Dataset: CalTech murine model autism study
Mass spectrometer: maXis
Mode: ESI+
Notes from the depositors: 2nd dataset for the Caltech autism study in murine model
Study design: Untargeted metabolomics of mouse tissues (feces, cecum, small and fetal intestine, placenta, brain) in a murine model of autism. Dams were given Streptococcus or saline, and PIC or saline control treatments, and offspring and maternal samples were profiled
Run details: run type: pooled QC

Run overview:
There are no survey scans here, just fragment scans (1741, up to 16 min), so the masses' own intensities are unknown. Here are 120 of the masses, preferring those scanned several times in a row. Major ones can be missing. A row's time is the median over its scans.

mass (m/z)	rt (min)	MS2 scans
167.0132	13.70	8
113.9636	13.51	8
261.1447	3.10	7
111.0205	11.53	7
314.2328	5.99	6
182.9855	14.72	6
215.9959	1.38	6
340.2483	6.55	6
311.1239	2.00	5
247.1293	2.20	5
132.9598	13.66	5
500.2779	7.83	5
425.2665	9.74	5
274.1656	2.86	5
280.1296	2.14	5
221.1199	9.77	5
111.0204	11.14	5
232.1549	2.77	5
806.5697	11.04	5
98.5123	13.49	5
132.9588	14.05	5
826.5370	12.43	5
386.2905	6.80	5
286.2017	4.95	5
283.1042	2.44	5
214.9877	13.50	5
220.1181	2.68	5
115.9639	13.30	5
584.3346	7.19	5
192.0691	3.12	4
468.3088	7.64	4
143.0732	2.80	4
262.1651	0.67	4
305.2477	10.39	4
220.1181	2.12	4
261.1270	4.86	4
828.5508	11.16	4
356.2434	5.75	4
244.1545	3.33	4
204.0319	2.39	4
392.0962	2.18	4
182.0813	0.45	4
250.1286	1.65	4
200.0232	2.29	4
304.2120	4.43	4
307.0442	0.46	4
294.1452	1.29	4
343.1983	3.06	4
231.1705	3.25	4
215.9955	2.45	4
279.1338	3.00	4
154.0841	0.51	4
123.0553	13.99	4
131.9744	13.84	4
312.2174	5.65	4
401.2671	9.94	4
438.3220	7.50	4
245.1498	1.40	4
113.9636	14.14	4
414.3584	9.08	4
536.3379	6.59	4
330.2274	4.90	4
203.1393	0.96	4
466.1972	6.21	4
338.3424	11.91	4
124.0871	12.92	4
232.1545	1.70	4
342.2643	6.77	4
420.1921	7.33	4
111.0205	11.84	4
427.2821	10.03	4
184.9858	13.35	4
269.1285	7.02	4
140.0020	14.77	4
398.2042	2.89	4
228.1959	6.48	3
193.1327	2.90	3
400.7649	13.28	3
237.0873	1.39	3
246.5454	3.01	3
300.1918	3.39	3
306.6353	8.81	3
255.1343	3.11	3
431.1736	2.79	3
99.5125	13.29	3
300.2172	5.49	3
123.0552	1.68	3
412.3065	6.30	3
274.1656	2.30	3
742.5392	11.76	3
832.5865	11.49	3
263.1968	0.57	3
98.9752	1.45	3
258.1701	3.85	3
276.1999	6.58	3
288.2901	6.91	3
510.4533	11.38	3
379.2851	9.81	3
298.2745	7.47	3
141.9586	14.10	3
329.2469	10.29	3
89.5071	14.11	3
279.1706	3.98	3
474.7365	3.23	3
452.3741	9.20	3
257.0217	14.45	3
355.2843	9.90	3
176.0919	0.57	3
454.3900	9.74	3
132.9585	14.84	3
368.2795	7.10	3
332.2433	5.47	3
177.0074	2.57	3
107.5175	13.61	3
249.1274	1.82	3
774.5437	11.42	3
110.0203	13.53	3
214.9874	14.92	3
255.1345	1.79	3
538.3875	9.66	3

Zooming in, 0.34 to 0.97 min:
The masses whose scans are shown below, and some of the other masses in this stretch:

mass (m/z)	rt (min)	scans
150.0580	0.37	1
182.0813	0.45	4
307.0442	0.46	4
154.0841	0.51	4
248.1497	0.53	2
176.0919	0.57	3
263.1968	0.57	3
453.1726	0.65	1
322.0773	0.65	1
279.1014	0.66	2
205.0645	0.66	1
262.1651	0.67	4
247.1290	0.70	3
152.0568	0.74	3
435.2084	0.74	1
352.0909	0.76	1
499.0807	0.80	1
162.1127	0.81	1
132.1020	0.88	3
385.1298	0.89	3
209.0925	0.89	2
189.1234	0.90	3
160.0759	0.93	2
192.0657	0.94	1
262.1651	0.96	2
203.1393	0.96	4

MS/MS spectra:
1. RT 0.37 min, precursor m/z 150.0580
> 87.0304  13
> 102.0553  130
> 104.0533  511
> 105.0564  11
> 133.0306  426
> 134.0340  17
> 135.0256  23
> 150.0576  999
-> Likely Methionine, CSCCC(N)C(=O)O (C5H11NO2S, [M+H]+). (p = 0.79). Class: Carboxylic acids and derivatives. A better scan would help confirm this.
Structure candidates for C5H11NO2S [M+H]+, most likely first:
  Methionine, CSCCC(N)C(=O)O: 0.79
  not listed: 0.21
Peak formulas, by exact mass:
  150.0576 = C5H12NO2S+ precursor
  104.0533 = C4H10NS+ (loss of CH2O2)
  102.0553 = C4H8NO2+ (loss of CH4S)

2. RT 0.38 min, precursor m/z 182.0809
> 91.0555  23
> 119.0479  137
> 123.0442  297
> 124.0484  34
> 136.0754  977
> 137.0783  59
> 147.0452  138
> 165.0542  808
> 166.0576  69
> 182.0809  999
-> Putatively Tyrosine (C9H11NO3, [M+H]+): NC(Cc1ccc(O)cc1)C(=O)O. Compound class: Carboxylic acids and derivatives.
Peak formulas, by exact mass:
  182.0809 = C9H12NO3+ precursor
  165.0542 = C9H9O3+ (loss of NH3)
  136.0754 = C8H10NO+ (loss of CH2O2)
  123.0442 = C7H7O2+ (loss of C2H5NO)

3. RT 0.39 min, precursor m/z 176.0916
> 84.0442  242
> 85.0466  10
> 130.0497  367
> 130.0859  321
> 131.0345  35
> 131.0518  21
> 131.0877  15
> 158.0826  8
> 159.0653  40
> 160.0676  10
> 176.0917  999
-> Likely Poly(gamma-ethyl L-glutamate), CCOC(=O)CCC(N)C(=O)O (C7H13NO4, [M+H]+). (p = 0.76). Class: Carboxylic acids and derivatives.
Structure candidates for C7H13NO4 [M+H]+, most likely first:
  Poly(gamma-ethyl L-glutamate), CCOC(=O)CCC(N)C(=O)O: 0.76
  not listed: 0.24
Peak formulas, by exact mass:
  176.0917 = C7H14NO4+ precursor
  159.0653 = C7H11O4+ (loss of NH3)
  131.0345 = C5H7O4+ (loss of C2H7N)
  130.0859 = C6H12NO2+ (loss of CH2O2)
  130.0497 = C5H8NO3+ (loss of C2H6O)
  84.0442 = C4H6NO+ (loss of C3H8O3)

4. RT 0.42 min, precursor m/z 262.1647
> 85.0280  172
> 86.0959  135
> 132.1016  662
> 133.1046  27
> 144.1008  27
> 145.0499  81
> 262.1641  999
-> C12H24NO5+; most likely C12H23NO5 as [M+H]+. No structure assigned. (p = 0.76). Class: Carboxylic acids and derivatives.
Peak formulas, by exact mass:
  262.1641 = C12H24NO5+ precursor
  145.0499 = C6H9O4+
  132.1016 = C6H14NO2+
  86.0959 = C5H12N+
  85.0280 = C4H5O2+

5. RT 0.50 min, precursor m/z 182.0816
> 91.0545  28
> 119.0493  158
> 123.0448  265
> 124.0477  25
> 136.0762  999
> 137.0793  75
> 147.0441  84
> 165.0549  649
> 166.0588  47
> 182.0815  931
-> [M+H]+, C9H11NO3, c1cc(CC(N)C(=O)O)ccc1O, Tyrosine [level 2] Regioisomers cannot be ruled out by MS2.
Peak formulas, by exact mass:
  182.0815 = C9H12NO3+ precursor
  165.0549 = C9H9O3+ (loss of NH3)
  147.0441 = C9H7O2+ (loss of H2O + NH3)
  136.0762 = C8H10NO+ (loss of CH2O2)
  123.0448 = C7H7O2+ (loss of C2H5NO)
  119.0493 = C8H7O+ (loss of CH5NO2)
  91.0545 = C7H7+ (loss of C2H5NO3)

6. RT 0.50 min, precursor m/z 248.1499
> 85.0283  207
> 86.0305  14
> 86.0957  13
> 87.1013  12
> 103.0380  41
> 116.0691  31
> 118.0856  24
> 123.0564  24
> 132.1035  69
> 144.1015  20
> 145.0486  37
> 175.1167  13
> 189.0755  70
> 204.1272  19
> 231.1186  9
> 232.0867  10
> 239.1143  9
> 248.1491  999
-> CAR 4:0;O, C11H21NO5, [M+H]+; acylcarnitine by its class-specific fragments.
Peak formulas, by exact mass:
  248.1491 = C11H22NO5+ precursor
  189.0755 = C8H13O5+ (loss of C3H9N)
  144.1015 = C7H14NO2+
  118.0856 = C5H12NO2+
  86.0957 = C5H12N+
  85.0283 = C4H5O2+

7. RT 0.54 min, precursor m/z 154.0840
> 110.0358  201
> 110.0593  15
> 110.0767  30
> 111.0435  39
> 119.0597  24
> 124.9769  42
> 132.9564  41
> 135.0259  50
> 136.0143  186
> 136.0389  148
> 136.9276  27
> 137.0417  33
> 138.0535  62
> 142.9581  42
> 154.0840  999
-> Ion formula probably C6H13NNaO2+. This spectrum alone may not be enough to confirm it.

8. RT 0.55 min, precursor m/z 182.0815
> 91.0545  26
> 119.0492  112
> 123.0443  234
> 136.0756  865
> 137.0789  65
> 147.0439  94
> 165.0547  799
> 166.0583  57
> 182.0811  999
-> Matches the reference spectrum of Tyrosine. Formula C9H11NO3, ion [M+H]+, structure NC(Cc1ccc(O)cc1)C(=O)O. Belongs to Carboxylic acids and derivatives.
Peak formulas, by exact mass:
  182.0811 = C9H12NO3+ precursor
  165.0547 = C9H9O3+ (loss of NH3)
  147.0439 = C9H7O2+ (loss of H2O + NH3)
  136.0756 = C8H10NO+ (loss of CH2O2)
  123.0443 = C7H7O2+ (loss of C2H5NO)
  119.0492 = C8H7O+ (loss of CH5NO2)

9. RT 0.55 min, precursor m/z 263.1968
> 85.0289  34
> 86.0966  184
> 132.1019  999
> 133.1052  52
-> Composition C12H27N2O4+; not identified further. (p = 1.00). Class: Carboxylic acids and derivatives.
Peak formulas, by exact mass:
  132.1019 = C6H14NO2+
  86.0966 = C5H12N+

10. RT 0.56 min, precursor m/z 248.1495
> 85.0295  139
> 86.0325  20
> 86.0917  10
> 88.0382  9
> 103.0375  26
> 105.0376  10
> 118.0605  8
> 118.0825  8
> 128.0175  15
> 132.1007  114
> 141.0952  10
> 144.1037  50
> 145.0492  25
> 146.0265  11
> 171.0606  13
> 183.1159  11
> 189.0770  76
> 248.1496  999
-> Ion formula probably C11H22NO5+.

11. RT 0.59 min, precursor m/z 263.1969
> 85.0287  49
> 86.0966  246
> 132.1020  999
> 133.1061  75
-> Composition C12H27N2O4+; not identified further. (p = 1.00). Class: Carboxylic acids and derivatives.
Peak formulas, by exact mass:
  132.1020 = C6H14NO2+
  86.0966 = C5H12N+
  85.0287 = C4H5O2+

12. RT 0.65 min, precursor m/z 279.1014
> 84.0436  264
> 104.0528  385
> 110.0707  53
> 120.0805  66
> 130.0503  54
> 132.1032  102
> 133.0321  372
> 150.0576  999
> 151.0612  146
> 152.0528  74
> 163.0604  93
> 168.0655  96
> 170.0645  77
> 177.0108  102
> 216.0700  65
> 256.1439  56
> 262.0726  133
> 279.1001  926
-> [M+H]+ of C10H18N2O5S; best candidate, uncertain: gamma-Glutamylmethionine, CSCCC(NC(=O)CCC(N)C(=O)O)C(=O)O. (p = 0.69). Class: Carboxylic acids and derivatives. A better scan would help confirm this.
Structure candidates for C10H18N2O5S [M+H]+, most likely first:
  gamma-Glutamylmethionine, CSCCC(NC(=O)CCC(N)C(=O)O)C(=O)O: 0.69
  CCOC(=O)C(CS)NC(=O)CCC(N)C(=O)O: 0.04
  not listed: 0.27
Peak formulas, by exact mass:
  279.1001 = C10H19N2O5S+ precursor
  216.0700 = C9H14NO3S+ (loss of CH5NO2)
  170.0645 = C8H12NOS+
  168.0655 = C8H10NO3+
  163.0604 = C6H11O5+
  152.0528 = C8H10NS+
  150.0576 = C5H12NO2S+
  133.0321 = C5H9O2S+
  130.0503 = C5H8NO3+
  120.0805 = C8H10N+
  104.0528 = C4H10NS+
  84.0436 = C4H6NO+

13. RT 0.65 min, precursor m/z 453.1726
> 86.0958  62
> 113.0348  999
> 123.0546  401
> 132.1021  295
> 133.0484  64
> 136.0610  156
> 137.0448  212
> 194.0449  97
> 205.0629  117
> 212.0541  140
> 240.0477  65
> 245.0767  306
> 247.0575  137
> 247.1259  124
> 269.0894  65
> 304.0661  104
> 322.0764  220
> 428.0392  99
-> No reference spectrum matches. No formula scored well. Small ions: 132.1021 C6H14NO2+, 113.0348 C4H5N2O2+, 86.0958 C5H12N+.

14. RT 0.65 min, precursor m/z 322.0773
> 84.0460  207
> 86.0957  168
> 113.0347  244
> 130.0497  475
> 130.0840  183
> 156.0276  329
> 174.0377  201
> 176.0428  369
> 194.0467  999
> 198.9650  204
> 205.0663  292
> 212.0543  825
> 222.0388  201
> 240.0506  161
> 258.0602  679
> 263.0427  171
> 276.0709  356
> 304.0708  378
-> Ion formula probably C11H16NO10+.

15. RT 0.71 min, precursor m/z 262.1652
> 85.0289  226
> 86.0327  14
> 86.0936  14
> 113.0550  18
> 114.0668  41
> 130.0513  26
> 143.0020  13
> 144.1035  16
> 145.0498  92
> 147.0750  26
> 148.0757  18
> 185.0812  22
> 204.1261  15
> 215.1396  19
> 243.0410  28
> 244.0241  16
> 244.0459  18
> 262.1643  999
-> CAR 5:0;O, C12H23NO5, [M+H]+; acylcarnitine by its class-specific fragments.
Peak formulas, by exact mass:
  262.1643 = C12H24NO5+ precursor
  185.0812 = C9H13O4+
  148.0757 = C9H10NO+
  145.0498 = C6H9O4+
  85.0289 = C4H5O2+

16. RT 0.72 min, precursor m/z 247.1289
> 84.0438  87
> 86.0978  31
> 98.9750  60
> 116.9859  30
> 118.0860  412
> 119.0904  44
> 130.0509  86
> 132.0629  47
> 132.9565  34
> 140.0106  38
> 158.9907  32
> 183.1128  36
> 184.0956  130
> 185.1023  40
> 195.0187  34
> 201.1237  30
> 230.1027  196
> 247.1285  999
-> C10H19N2O5+; most likely C10H18N2O5 as [M+H]+. No structure assigned. (p = 0.84). Class: Carboxylic acids and derivatives.
Peak formulas, by exact mass:
  247.1285 = C10H19N2O5+ precursor
  230.1027 = C10H16NO5+ (loss of NH3)
  201.1237 = C9H17N2O3+ (loss of CH2O2)
  183.1128 = C9H15N2O2+ (loss of CH2O2 + H2O)
  130.0509 = C5H8NO3+
  118.0860 = C5H12NO2+
  84.0438 = C4H6NO+

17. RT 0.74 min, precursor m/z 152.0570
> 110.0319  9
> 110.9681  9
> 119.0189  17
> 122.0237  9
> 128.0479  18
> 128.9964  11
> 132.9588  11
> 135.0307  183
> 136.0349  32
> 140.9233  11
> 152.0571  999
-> Composition C5H6N5O+; not identified further. A better scan would help confirm this. (p = 0.96).
Peak formulas, by exact mass:
  152.0571 = C5H6N5O+ precursor
  135.0307 = C5H3N4O+ (loss of NH3)

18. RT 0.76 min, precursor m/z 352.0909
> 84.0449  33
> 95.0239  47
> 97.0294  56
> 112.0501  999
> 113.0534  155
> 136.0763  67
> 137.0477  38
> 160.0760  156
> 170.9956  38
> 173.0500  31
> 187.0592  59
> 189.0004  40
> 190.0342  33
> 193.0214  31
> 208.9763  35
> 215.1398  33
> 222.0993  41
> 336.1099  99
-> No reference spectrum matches. Candidate ion formulas, none certain: C11H19N3O8P+ 0.20. Small ions: 136.0763 C8H10NO+, 112.0501 C4H6N3O+.

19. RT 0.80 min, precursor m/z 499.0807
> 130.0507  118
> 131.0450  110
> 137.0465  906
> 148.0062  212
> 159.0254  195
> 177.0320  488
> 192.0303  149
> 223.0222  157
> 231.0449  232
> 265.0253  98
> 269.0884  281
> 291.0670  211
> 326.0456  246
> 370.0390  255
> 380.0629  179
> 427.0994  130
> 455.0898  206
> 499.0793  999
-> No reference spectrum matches. No formula scored well. Precursor loses CO2 to 455.0898, C5H7NO3 to 370.0390. Small ions: 130.0507 C5H8NO3+.

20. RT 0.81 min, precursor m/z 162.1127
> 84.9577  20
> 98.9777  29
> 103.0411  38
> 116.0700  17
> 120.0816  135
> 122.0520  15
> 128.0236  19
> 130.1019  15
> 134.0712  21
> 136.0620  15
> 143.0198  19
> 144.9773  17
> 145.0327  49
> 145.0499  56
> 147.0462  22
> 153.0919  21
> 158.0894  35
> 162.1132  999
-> Ion formula probably C7H16NO3+.

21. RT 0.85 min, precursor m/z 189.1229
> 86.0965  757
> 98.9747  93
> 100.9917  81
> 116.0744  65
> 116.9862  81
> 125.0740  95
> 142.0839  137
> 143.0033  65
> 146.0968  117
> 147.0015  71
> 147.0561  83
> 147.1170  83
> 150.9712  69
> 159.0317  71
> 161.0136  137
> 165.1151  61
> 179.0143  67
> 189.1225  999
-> Composition C8H17N2O3+; not identified further. A better scan would help confirm this.

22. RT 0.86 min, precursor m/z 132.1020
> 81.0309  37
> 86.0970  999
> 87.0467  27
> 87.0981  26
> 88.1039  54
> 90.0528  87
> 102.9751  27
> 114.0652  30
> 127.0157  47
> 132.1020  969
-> C6H14NO2+; most likely C6H13NO2 as [M+H]+. No structure assigned. A better scan would help confirm this. (p = 0.91).
Structure candidates for C6H13NO2 [M+H]+, most likely first:
  Isoleucine, CCC(C)C(N)C(=O)O: 0.22
  Leucine, CC(C)CC(N)C(=O)O: 0.06
  not listed: 0.72
Peak formulas, by exact mass:
  132.1020 = C6H14NO2+ precursor
  86.0970 = C5H12N+ (loss of CH2O2)

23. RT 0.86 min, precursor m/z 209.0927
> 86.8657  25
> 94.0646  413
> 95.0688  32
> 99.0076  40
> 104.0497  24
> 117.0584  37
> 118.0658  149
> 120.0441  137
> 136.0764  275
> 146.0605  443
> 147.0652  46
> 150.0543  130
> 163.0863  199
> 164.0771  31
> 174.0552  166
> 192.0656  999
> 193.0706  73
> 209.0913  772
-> Level 2: Kynurenine | C10H12N2O3 | [M+H]+ | C(=O)(CC(N)C(=O)O)c1ccccc1N.
Peak formulas, by exact mass:
  209.0913 = C10H13N2O3+ precursor
  192.0656 = C10H10NO3+ (loss of NH3)
  174.0552 = C10H8NO2+ (loss of H2O + NH3)
  163.0863 = C9H11N2O+ (loss of CH2O2)
  150.0543 = C8H8NO2+ (loss of C2H5NO)
  146.0605 = C9H8NO+ (loss of CH5NO2)
  136.0764 = C8H10NO+ (loss of C2H3NO2)
  120.0441 = C7H6NO+ (loss of C3H7NO2)
  118.0658 = C8H8N+ (loss of C2H5NO3)
  104.0497 = C7H6N+
  99.0076 = C4H3O3+
  94.0646 = C6H8N+

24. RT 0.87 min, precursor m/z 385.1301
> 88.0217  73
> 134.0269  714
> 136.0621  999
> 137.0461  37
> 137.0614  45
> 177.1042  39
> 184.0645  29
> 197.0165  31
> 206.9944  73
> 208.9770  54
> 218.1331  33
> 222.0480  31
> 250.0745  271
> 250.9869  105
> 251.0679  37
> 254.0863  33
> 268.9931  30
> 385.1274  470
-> Likely S-adenosylhomocysteine, Nc1ncnc2c1ncn2C1OC(CSCCC(N)C(=O)O)C(O)C1O (C14H20N6O5S, [M+H]+). (p = 0.86).
Structure candidates for C14H20N6O5S [M+H]+, most likely first:
  S-adenosylhomocysteine, Nc1ncnc2c1ncn2C1OC(CSCCC(N)C(=O)O)C(O)C1O: 0.86
  not listed: 0.14
Peak formulas, by exact mass:
  385.1274 = C14H21N6O5S+ precursor
  250.0745 = C9H16NO5S+
  136.0621 = C5H6N5+ protonated adenine
  134.0269 = C4H8NO2S+
  88.0217 = C3H6NS+

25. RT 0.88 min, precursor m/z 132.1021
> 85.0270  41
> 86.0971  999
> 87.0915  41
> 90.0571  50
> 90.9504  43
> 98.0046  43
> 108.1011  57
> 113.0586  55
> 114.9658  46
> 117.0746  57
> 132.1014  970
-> C6H14NO2+; most likely C6H13NO2 as [M+H]+. No structure assigned. (p = 0.97). Class: Carboxylic acids and derivatives.
Structure candidates for C6H13NO2 [M+H]+, most likely first:
  Isoleucine, CCC(C)C(N)C(=O)O: 0.25
  Leucine, CC(C)CC(N)C(=O)O: 0.07
  not listed: 0.68
Peak formulas, by exact mass:
  132.1014 = C6H14NO2+ precursor
  86.0971 = C5H12N+ (loss of CH2O2)

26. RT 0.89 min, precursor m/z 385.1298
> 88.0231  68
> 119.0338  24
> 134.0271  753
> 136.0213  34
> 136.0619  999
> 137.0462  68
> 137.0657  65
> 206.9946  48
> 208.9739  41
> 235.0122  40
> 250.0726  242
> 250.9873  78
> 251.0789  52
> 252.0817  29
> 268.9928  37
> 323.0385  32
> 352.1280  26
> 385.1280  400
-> Tentative: S-adenosylhomocysteine (C14H20N6O5S, [M+H]+), O1C(CSCCC(N)C(=O)O)C(O)C(O)C1n1cnc2c(N)ncnc21, or a close isomer.
Peak formulas, by exact mass:
  385.1280 = C14H21N6O5S+ precursor
  250.0726 = C13H8N5O+
  136.0619 = C5H6N5+
  134.0271 = C4H8NO2S+

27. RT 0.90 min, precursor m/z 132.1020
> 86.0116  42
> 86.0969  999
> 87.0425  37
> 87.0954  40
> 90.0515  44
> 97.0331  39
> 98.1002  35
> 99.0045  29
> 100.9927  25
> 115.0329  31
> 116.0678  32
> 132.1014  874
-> C6H14NO2+; most likely C6H13NO2 as [M+H]+. No structure assigned. (p = 0.91). Class: Carboxylic acids and derivatives. A better scan would help confirm this.
Structure candidates for C6H13NO2 [M+H]+, most likely first:
  Isoleucine, CCC(C)C(N)C(=O)O: 0.22
  Leucine, CC(C)CC(N)C(=O)O: 0.06
  not listed: 0.72
Peak formulas, by exact mass:
  132.1014 = C6H14NO2+ precursor
  86.0969 = C5H12N+ (loss of CH2O2)

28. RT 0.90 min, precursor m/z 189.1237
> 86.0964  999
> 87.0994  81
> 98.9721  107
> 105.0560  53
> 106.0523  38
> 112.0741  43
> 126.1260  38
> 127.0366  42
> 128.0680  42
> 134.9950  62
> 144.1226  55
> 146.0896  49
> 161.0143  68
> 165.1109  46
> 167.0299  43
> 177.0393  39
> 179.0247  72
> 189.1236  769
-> C8H17N2O3+; most likely C8H16N2O3 as [M+H]+. No structure assigned. (p = 0.94). Class: Carboxylic acids and derivatives.
Structure candidates for C8H16N2O3 [M+H]+, most likely first:
  Gly-Leu, CC(C)CC(NC(=O)CN)C(=O)O: 0.23
  not listed: 0.77
Peak formulas, by exact mass:
  189.1236 = C8H17N2O3+ precursor
  86.0964 = C5H12N+

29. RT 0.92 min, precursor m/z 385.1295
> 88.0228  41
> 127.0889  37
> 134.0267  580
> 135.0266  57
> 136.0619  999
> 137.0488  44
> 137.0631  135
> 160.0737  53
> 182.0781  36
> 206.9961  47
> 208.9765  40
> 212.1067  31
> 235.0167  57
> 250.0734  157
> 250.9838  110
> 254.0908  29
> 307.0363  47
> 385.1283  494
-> Likely S-adenosylhomocysteine, Nc1ncnc2c1ncn2C1OC(CSCCC(N)C(=O)O)C(O)C1O (C14H20N6O5S, [M+H]+). (p = 0.85). Class: 5'-deoxyribonucleosides.
Structure candidates for C14H20N6O5S [M+H]+, most likely first:
  S-adenosylhomocysteine, Nc1ncnc2c1ncn2C1OC(CSCCC(N)C(=O)O)C(O)C1O: 0.85
  not listed: 0.15
Peak formulas, by exact mass:
  385.1283 = C14H21N6O5S+ precursor
  235.0167 = C10H7N2O3S+
  136.0619 = C5H6N5+ protonated adenine
  135.0266 = C8H7S+
  134.0267 = C4H8NO2S+

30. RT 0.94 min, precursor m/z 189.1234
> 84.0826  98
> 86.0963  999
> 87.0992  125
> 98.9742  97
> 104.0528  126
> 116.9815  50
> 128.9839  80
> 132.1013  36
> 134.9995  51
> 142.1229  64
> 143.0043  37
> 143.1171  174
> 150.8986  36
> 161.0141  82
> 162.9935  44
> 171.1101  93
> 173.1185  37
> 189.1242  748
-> C8H17N2O3+; most likely C8H16N2O3 as [M+H]+. No structure assigned. (p = 0.93). Class: Carboxylic acids and derivatives.
Peak formulas, by exact mass:
  189.1242 = C8H17N2O3+ precursor
  86.0963 = C5H12N+

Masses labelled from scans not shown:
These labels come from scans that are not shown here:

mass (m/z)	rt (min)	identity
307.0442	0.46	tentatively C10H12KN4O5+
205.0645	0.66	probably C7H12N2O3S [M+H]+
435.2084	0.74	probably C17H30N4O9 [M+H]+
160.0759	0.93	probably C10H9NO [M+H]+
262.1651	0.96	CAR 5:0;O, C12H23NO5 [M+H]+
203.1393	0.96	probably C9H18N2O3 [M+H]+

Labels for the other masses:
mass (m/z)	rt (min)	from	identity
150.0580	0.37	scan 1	likely Methionine, C5H11NO2S [M+H]+
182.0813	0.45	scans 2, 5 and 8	putatively Tyrosine, C9H11NO3 [M+H]+
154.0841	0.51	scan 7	tentatively C6H13NNaO2+
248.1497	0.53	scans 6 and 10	CAR 4:0;O, C11H21NO5 [M+H]+
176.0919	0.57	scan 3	likely Poly(gamma-ethyl L-glutamate), C7H13NO4 [M+H]+
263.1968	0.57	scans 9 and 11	C12H27N2O4+
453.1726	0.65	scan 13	unknown
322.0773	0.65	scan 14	tentatively C11H16NO10+
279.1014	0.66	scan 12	tentatively gamma-Glutamylmethionine, C10H18N2O5S [M+H]+
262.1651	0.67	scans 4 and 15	CAR 5:0;O, C12H23NO5 [M+H]+
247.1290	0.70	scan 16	probably C10H18N2O5 [M+H]+
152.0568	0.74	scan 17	probably C5H6N5O+
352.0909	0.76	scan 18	unknown
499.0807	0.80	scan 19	unknown
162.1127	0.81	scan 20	tentatively C7H16NO3+
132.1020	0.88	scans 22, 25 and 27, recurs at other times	probably C6H13NO2 [M+H]+ (perhaps background, or a peak's tail)
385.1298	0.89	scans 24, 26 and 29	likely S-adenosylhomocysteine, C14H20N6O5S [M+H]+
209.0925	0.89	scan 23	putatively Kynurenine, C10H12N2O3 [M+H]+
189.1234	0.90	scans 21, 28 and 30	probably C8H16N2O3 [M+H]+
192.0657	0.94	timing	probably [M+H-NH3]+ of the molecule that gives 209.0925 (putatively Kynurenine)

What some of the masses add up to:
- At 0.89 min, 2 masses probably come from one molecule, putatively Kynurenine (C10H12N2O3): 209.0925 [M+H]+ and 192.0657 [M+H-NH3]+.